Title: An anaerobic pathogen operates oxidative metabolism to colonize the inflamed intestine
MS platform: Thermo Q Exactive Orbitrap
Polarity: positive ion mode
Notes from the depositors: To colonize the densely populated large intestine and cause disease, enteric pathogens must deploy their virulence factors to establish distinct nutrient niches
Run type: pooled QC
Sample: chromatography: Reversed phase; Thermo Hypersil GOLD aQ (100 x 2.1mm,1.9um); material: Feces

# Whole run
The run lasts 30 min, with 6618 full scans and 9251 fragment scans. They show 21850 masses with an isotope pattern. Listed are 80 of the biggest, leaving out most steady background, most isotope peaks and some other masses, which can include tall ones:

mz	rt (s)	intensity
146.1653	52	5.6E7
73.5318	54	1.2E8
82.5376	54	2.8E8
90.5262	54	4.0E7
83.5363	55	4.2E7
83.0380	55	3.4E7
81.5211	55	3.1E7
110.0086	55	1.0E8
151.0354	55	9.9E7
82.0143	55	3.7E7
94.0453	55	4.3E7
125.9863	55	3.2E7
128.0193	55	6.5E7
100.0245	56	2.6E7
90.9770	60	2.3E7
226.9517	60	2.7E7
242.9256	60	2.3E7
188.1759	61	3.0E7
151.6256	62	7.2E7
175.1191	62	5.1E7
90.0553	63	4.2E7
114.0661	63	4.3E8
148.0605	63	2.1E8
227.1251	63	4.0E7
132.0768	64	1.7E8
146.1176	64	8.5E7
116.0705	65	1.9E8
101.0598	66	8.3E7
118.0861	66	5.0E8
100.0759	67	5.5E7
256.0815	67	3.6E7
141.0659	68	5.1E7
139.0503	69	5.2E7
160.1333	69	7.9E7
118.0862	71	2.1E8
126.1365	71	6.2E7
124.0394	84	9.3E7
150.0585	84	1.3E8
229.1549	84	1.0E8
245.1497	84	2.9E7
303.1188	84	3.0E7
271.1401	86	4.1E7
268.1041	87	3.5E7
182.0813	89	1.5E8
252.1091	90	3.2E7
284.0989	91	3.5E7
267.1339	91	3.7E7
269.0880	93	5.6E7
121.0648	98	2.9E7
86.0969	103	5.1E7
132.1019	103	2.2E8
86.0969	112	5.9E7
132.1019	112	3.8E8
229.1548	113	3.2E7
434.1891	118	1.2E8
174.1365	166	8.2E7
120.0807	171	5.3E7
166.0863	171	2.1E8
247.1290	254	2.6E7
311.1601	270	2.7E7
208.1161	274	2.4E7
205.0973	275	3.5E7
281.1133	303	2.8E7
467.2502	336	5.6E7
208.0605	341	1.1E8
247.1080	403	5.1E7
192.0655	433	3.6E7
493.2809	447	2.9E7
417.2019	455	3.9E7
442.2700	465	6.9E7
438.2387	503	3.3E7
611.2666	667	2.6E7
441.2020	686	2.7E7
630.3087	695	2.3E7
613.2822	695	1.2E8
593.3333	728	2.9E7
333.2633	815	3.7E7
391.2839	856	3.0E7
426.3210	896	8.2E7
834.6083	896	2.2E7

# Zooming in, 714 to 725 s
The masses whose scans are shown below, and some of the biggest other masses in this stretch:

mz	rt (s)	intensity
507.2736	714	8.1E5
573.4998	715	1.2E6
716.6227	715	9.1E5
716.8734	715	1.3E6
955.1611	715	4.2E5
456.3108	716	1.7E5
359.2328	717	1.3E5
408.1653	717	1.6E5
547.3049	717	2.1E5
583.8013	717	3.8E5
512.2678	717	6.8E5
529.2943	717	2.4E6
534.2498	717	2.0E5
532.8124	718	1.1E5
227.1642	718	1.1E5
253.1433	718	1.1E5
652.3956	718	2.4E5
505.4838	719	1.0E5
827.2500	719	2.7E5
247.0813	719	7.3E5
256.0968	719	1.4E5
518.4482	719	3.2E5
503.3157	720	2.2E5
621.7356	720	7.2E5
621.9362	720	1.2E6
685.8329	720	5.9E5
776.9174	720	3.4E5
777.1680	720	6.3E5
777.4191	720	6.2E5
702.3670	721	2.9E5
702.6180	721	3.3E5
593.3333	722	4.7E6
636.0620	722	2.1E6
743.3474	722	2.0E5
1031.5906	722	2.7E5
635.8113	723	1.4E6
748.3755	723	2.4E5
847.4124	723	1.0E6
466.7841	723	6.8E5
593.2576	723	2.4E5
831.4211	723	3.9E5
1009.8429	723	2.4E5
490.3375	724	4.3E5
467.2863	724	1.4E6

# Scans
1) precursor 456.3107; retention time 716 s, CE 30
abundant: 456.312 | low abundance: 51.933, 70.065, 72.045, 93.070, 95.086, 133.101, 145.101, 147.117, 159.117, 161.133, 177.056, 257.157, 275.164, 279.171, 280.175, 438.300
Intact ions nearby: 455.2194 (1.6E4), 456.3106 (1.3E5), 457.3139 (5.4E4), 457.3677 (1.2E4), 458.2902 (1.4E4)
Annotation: Best ion formula, uncertain: C28H42NO4+. Likely class: Steroids and steroid derivatives.
Peaks:
  70.065 C4H8N+
  72.045 C3H6NO+
  93.070 C7H9+
  95.086 C7H11+
  133.101 C10H13+
  145.101 C11H13+
  147.117 C11H15+
  159.117 C12H15+
  161.133 C12H17+
  177.056 C10H9O3+
  275.164 C17H23O3+
  438.300 C28H40NO3+ (H2O lost)
  456.312 precursor

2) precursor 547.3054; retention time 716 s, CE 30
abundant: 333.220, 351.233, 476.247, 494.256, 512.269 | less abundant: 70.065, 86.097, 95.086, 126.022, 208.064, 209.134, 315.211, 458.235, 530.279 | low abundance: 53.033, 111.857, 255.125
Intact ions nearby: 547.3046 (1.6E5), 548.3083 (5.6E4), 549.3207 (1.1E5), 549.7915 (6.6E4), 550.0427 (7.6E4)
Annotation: C26H47N2O8S+; most likely C26H43NO8S as [M+NH4]+. No structure assigned. Likely class: Steroids and steroid derivatives.
Peaks:
  70.065 C4H8N+
  86.097 C5H12N+
  95.086 C7H11+
  126.022 C2H8NO3S+
  208.064 C7H14NO4S+
  315.211 C16H31N2O2S+
  333.220 C16H33N2O3S+
  458.235 C26H36NO4S+
  476.247 C26H38NO5S+
  512.269 C26H42NO7S+ (H2O + NH3 lost)
  530.279 C26H44NO8S+ (NH3 lost)

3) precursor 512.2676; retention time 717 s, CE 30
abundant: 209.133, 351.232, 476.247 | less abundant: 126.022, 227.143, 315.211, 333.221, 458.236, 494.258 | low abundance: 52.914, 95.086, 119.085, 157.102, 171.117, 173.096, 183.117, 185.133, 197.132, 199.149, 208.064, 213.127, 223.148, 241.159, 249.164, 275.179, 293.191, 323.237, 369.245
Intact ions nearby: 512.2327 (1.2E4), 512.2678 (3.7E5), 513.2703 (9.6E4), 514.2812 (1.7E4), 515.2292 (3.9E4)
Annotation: Appears at about the same time as scan 2, and the two masses fit one molecule, C26H43NO8S, as [M+NH4]+ there and [M+H-H2O]+ here. The ion is then C26H42NO7S+.
Peaks:
  119.085 C9H11+
  126.022 C2H8NO3S+
  199.149 C15H19+
  208.064 C7H14NO4S+
  209.133 C16H17+
  227.143 C16H19O+
  315.211 C24H27+
  333.221 C24H29O+
  351.232 C24H31O2+
  458.236 C26H36NO4S+ (3 H2O lost)
  476.247 C26H38NO5S+ (2 H2O lost)
  494.258 C26H40NO6S+ (H2O lost)

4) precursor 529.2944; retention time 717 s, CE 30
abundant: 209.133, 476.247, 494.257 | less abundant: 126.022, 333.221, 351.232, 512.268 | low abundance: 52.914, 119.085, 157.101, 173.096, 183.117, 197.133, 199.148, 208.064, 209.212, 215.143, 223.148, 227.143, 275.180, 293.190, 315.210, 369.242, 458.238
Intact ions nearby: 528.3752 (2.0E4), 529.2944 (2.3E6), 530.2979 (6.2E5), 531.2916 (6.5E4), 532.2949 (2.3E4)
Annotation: C26H45N2O7S+; most likely C26H41NO7S as [M+NH4]+. No structure assigned. Likely class: Steroids and steroid derivatives.
Candidates for C26H41NO7S [M+NH4]+, with the chance of each:
  CC(CCC(=O)NCCS(=O)(=O)O)C1CCC2C3C(=O)CC4CC(=O)CCC4(C)C3CC(O)C12C (in silico): 0.13
  none of these: 0.87
Peaks:
  126.022 C2H8NO3S+
  199.148 C15H19+
  227.143 C16H19O+
  476.247 C26H38NO5S+ (2 H2O + NH3 lost)
  494.257 C26H40NO6S+ (H2O + NH3 lost)
  512.268 C26H42NO7S+ (NH3 lost)

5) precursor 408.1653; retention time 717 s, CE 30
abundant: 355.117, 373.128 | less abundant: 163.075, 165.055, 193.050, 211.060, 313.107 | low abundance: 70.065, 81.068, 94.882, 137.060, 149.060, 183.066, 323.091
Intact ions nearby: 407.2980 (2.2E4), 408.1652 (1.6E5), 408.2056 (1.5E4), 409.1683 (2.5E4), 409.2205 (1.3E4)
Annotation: C20H26NO8+; most likely C20H22O8 as [M+NH4]+. No structure assigned.
Peaks:
  137.060 C8H9O2+
  149.060 C9H9O2+
  163.075 C10H11O2+
  165.055 C9H9O3+
  183.066 C9H11O4+
  193.050 C10H9O4+
  211.060 C10H11O5+
  313.107 C18H17O5+
  323.091 C19H15O5+
  355.117 C20H19O6+ (2 H2O + NH3 lost)
  373.128 C20H21O7+ (H2O + NH3 lost)

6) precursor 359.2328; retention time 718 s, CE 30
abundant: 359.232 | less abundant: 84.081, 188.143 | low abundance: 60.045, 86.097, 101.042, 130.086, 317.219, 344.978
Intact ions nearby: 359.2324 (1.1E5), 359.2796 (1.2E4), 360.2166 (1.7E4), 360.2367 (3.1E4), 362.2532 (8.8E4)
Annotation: Best formula C21H30N2O3 as [M+H]+; not identified further.
Peaks:
  60.045 C2H6NO+
  84.081 C5H10N+
  86.097 C5H12N+
  130.086 C6H12NO2+
  188.143 C13H18N+
  359.232 precursor

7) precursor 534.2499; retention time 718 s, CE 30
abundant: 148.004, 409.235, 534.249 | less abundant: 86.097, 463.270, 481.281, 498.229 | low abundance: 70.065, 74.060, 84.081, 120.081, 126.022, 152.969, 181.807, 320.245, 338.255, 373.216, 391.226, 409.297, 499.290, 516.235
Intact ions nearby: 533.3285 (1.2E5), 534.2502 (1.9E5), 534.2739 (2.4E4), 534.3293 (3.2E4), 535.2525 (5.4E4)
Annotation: Elutes with scan 4, and the two masses fit one molecule, C26H41NO7S, as [M+NH4]+ there and [M+Na]+ here. The ion is then C26H41NNaO7S+.
Peaks:
  74.060 C3H8NO+
  86.097 C5H12N+
  120.081 C8H10N+
  126.022 C2H8NO3S+
  338.255 C16H36NO6+
  409.235 C24H34NaO4+
  463.270 C26H39O7+ (H2NNaS lost)
  534.249 precursor

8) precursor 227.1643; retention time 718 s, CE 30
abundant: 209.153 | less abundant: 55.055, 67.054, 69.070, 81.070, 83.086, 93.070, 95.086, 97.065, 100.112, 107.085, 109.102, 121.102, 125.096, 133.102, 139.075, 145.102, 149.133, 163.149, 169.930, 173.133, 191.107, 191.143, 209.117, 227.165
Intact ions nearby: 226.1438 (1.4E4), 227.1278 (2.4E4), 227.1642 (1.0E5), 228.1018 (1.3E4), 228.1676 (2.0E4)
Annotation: Composition C13H23O3+; not identified further.
Peaks:
  55.055 C4H7+
  67.054 C5H7+
  69.070 C5H9+
  81.070 C6H9+
  83.086 C6H11+
  93.070 C7H9+
  95.086 C7H11+
  97.065 C6H9O+
  107.085 C8H11+
  109.102 C8H13+
  121.102 C9H13+
  125.096 C8H13O+
  133.102 C10H13+
  139.075 C8H11O2+ (C5H12O lost)
  145.102 C11H13+
  149.133 C11H17+ (C2H6O3 lost)
  163.149 C12H19+ (CH2O2 + H2O lost)
  173.133 C13H17+ (3 H2O lost)
  191.143 C13H19O+ (2 H2O lost)
  209.153 C13H21O2+ (H2O lost)
  227.165 precursor

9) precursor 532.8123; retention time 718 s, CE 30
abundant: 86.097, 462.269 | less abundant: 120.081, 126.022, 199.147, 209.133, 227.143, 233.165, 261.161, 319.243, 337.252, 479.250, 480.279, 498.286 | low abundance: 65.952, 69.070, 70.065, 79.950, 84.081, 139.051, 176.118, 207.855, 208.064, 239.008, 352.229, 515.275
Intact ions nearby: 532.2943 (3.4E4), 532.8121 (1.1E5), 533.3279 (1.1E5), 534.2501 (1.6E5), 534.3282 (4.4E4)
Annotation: Small ions: 139.051 C6H7N2O2+, 120.081 C8H10N+, 86.097 C5H12N+, 84.081 C5H10N+, 70.065 C4H8N+, 69.070 C5H9+. The spectrum may be mixed.

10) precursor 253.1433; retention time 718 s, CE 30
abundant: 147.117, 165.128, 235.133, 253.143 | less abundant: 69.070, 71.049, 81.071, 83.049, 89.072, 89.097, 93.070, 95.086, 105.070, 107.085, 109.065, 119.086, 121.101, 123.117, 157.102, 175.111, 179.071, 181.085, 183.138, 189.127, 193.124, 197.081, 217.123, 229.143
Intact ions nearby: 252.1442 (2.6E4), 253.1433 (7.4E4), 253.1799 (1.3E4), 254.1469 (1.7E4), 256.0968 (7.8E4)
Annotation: Composition C14H21O4+; not identified further.
Peaks:
  69.070 C5H9+
  71.049 C4H7O+
  81.071 C6H9+
  83.049 C5H7O+
  89.097 C5H13O+
  93.070 C7H9+
  95.086 C7H11+
  105.070 C8H9+
  107.085 C8H11+
  109.065 C7H9O+
  119.086 C9H11+
  121.101 C9H13+
  123.117 C9H15+
  147.117 C11H15+
  157.102 C12H13+
  165.128 C11H17O+ (C3H4O3 lost)
  175.111 C12H15O+ (C2H6O3 lost)
  179.071 C10H11O3+ (C4H10O lost)
  181.085 C10H13O3+ (C4H8O lost)
  183.138 C11H19O2+ (C3H2O2 lost)
  189.127 C13H17O+ (CH2O2 + H2O lost)
  197.081 C10H13O4+ (C4H8 lost)
  217.123 C14H17O2+ (2 H2O lost)
  235.133 C14H19O3+ (H2O lost)
  253.143 precursor

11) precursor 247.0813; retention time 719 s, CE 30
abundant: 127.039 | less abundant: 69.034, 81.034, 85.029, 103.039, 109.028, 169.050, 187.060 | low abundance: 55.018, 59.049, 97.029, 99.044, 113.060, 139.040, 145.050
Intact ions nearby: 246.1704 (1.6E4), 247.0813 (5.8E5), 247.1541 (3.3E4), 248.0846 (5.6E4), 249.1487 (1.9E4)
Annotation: Composition C10H15O7+; not identified further.
Candidates, with the chance of each:
  CC(=O)OC1C2COC(O2)C(OC(C)=O)C1O as [M+H]+: 0.09
  cellulose acetate, CC(=O)OCC1OC(O)C(OC(C)=O)C(O)C1O as [M+H-H2O]+: 0.05
  CC(=O)OC1C2OCC(O2)C(O)C1OC(C)=O as [M+H]+: 0.04
  CC(=O)OCC1OC(O)(COC(C)=O)C(O)C1O as [M+H-H2O]+: 0.04
  none of these: 0.78
Peaks:
  69.034 C4H5O+
  81.034 C5H5O+
  85.029 C4H5O2+
  97.029 C5H5O2+
  99.044 C5H7O2+
  103.039 C4H7O3+
  109.028 C6H5O2+
  113.060 C6H9O2+
  127.039 C6H7O3+
  169.050 C8H9O4+ (C2H6O3 lost)
  187.060 C8H11O5+ (C2H4O2 lost)

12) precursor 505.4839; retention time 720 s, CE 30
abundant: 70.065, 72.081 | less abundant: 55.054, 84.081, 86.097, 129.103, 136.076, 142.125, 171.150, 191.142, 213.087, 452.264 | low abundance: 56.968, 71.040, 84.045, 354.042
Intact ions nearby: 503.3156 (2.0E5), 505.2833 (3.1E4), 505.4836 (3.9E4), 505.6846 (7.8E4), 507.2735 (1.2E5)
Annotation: Small ions: 171.150 C9H19N2O+, 136.076 C8H10NO+, 129.103 C6H13N2O+, 86.097 C5H12N+, 84.081 C5H10N+, 72.081 C4H10N+, 70.065 C4H8N+, 55.054 C4H7+. Candidate ion formulas, none certain: C31H61N4O+, score 0.41. The spectrum may be mixed.

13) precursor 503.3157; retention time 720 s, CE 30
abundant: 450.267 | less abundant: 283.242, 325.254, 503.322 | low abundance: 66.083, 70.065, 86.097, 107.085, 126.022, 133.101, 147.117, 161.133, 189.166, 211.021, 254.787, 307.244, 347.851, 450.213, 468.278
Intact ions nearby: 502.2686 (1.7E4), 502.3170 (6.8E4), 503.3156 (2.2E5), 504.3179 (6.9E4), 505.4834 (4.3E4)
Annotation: [M+NH4]+ of C25H43NO6S: CC(CC(=O)NCCS(=O)(=O)O)C1CCC2C3C(O)CC4CC(O)CCC4(C)C3CCC12C, or an isomer much like it. Likely class: Steroids and steroid derivatives.
Candidates for C25H43NO6S [M+NH4]+, with the chance of each:
  CC(CC(=O)NCCS(=O)(=O)O)C1CCC2C3C(O)CC4CC(O)CCC4(C)C3CCC12C: 0.42
  CC(CC(=O)NCCS(=O)(=O)O)C1CCC2C1C(C)CC1C2C(O)CC2CC(O)CCC21C: 0.12
  CC12CCC(O)CC1CCC1C2CC(O)C2(C)C(CCCC(=O)NCCS(=O)(=O)O)CCC12: 0.06
  none of these: 0.40
Peaks:
  70.065 C4H8N+
  86.097 C5H12N+
  126.022 C2H8NO3S+
  161.133 C12H17+
  325.254 C23H33O+
  450.267 C25H40NO4S+ (2 H2O + NH3 lost)
  468.278 C25H42NO5S+ (H2O + NH3 lost)

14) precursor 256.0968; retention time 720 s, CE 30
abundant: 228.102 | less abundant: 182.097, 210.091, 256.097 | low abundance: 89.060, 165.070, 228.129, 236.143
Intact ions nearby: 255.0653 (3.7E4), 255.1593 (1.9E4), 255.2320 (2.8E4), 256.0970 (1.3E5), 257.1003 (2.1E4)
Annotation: C15H14NO3+; most likely C15H13NO3 as [M+H]+. No structure assigned.
Candidates for C15H13NO3 [M+H]+, with the chance of each:
  O=Cc1ccc2n1C(Cc1ccccc1)C(=O)OC2: 0.31
  none of these: 0.69
Peaks:
  182.097 C13H12N+ (C2H2O3 lost)
  210.091 C14H12NO+ (CH2O2 lost)
  228.102 C14H14NO2+ (CO lost)
  256.097 precursor

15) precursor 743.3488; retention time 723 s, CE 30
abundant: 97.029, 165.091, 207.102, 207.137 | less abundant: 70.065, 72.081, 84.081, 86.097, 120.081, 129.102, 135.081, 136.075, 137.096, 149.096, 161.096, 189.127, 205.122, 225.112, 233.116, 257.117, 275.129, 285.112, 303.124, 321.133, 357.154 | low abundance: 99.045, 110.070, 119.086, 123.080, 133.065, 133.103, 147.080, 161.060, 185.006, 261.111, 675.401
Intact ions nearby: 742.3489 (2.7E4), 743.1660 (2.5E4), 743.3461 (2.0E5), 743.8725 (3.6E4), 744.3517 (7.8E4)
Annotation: Formula C36H45F3N8O6 ([M+H]+), rings plus double bonds: 17. No structure assigned.
Peaks:
  70.065 C4H8N+
  72.081 C4H10N+
  84.081 C5H10N+
  86.097 C5H12N+
  99.045 C5H7O2+
  119.086 C9H11+
  120.081 C8H10N+
  129.102 C6H13N2O+
  133.065 C9H9O+
  133.103 C7H14FO+
  137.096 C9H13O+
  149.096 C10H13O+
  165.091 C10H13O2+
  189.127 C13H17O+
  205.122 C13H17O2+
  225.112 C12H17O4+
  357.154 C16H20F3N4O2+

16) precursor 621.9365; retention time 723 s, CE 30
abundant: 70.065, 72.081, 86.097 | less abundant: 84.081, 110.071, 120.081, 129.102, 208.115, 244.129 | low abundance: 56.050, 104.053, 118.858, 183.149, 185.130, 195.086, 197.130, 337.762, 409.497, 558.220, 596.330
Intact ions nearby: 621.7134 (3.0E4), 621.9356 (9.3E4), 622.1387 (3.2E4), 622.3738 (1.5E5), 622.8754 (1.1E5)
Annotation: Small ions: 129.102 C6H13N2O+, 120.081 C8H10N+, 110.071 C5H8N3+, 86.097 C5H12N+, 72.081 C4H10N+, 70.065 C4H8N+, 56.050 C3H6N+. The spectrum may be mixed.

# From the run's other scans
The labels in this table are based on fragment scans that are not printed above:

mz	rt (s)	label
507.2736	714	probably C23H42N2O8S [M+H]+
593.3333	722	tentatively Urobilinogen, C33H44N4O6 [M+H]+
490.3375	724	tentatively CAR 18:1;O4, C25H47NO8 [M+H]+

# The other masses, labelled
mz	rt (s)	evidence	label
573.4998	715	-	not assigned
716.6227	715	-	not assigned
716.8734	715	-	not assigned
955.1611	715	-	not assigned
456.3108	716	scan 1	tentatively C28H42NO4+
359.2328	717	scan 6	probably C21H30N2O3 [M+H]+
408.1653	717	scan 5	probably C20H22O8 [M+NH4]+
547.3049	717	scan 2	probably C26H43NO8S [M+NH4]+
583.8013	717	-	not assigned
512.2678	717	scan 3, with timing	probably [M+H-H2O]+ of the molecule that gives 547.3049 (C26H43NO8S)
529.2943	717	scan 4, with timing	probably [M+NH4]+ of the molecule that gives 534.2498 (C26H41NO7S)
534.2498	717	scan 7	probably C26H41NO7S [M+Na]+
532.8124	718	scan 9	not assigned
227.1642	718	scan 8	C13H23O3+
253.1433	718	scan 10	C14H21O4+
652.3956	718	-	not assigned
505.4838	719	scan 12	not assigned
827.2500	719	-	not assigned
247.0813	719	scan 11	C10H15O7+
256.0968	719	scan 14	probably C15H13NO3 [M+H]+
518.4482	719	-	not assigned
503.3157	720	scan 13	CC(CC(=O)NCCS(=O)(=O)O)C1CCC2C3C(O)CC4CC(O)CCC4(C)C3CCC12C or an isomer, C25H43NO6S [M+NH4]+
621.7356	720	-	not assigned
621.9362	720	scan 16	not assigned
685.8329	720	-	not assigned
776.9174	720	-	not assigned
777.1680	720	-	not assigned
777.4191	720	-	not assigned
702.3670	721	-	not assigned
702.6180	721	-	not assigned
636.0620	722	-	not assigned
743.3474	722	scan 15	probably C36H45F3N8O6 [M+H]+
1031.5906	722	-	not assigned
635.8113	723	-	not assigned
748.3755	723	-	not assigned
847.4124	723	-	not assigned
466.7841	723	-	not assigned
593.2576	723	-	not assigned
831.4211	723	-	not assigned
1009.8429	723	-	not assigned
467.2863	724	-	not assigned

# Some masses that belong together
- At 717 s, 2 masses probably come from one molecule, C26H43NO8S: 547.3049 [M+NH4]+ and 512.2678 [M+H-H2O]+.
- At 717 s, 2 masses probably come from one molecule, C26H41NO7S: 534.2498 [M+Na]+ and 529.2943 [M+NH4]+.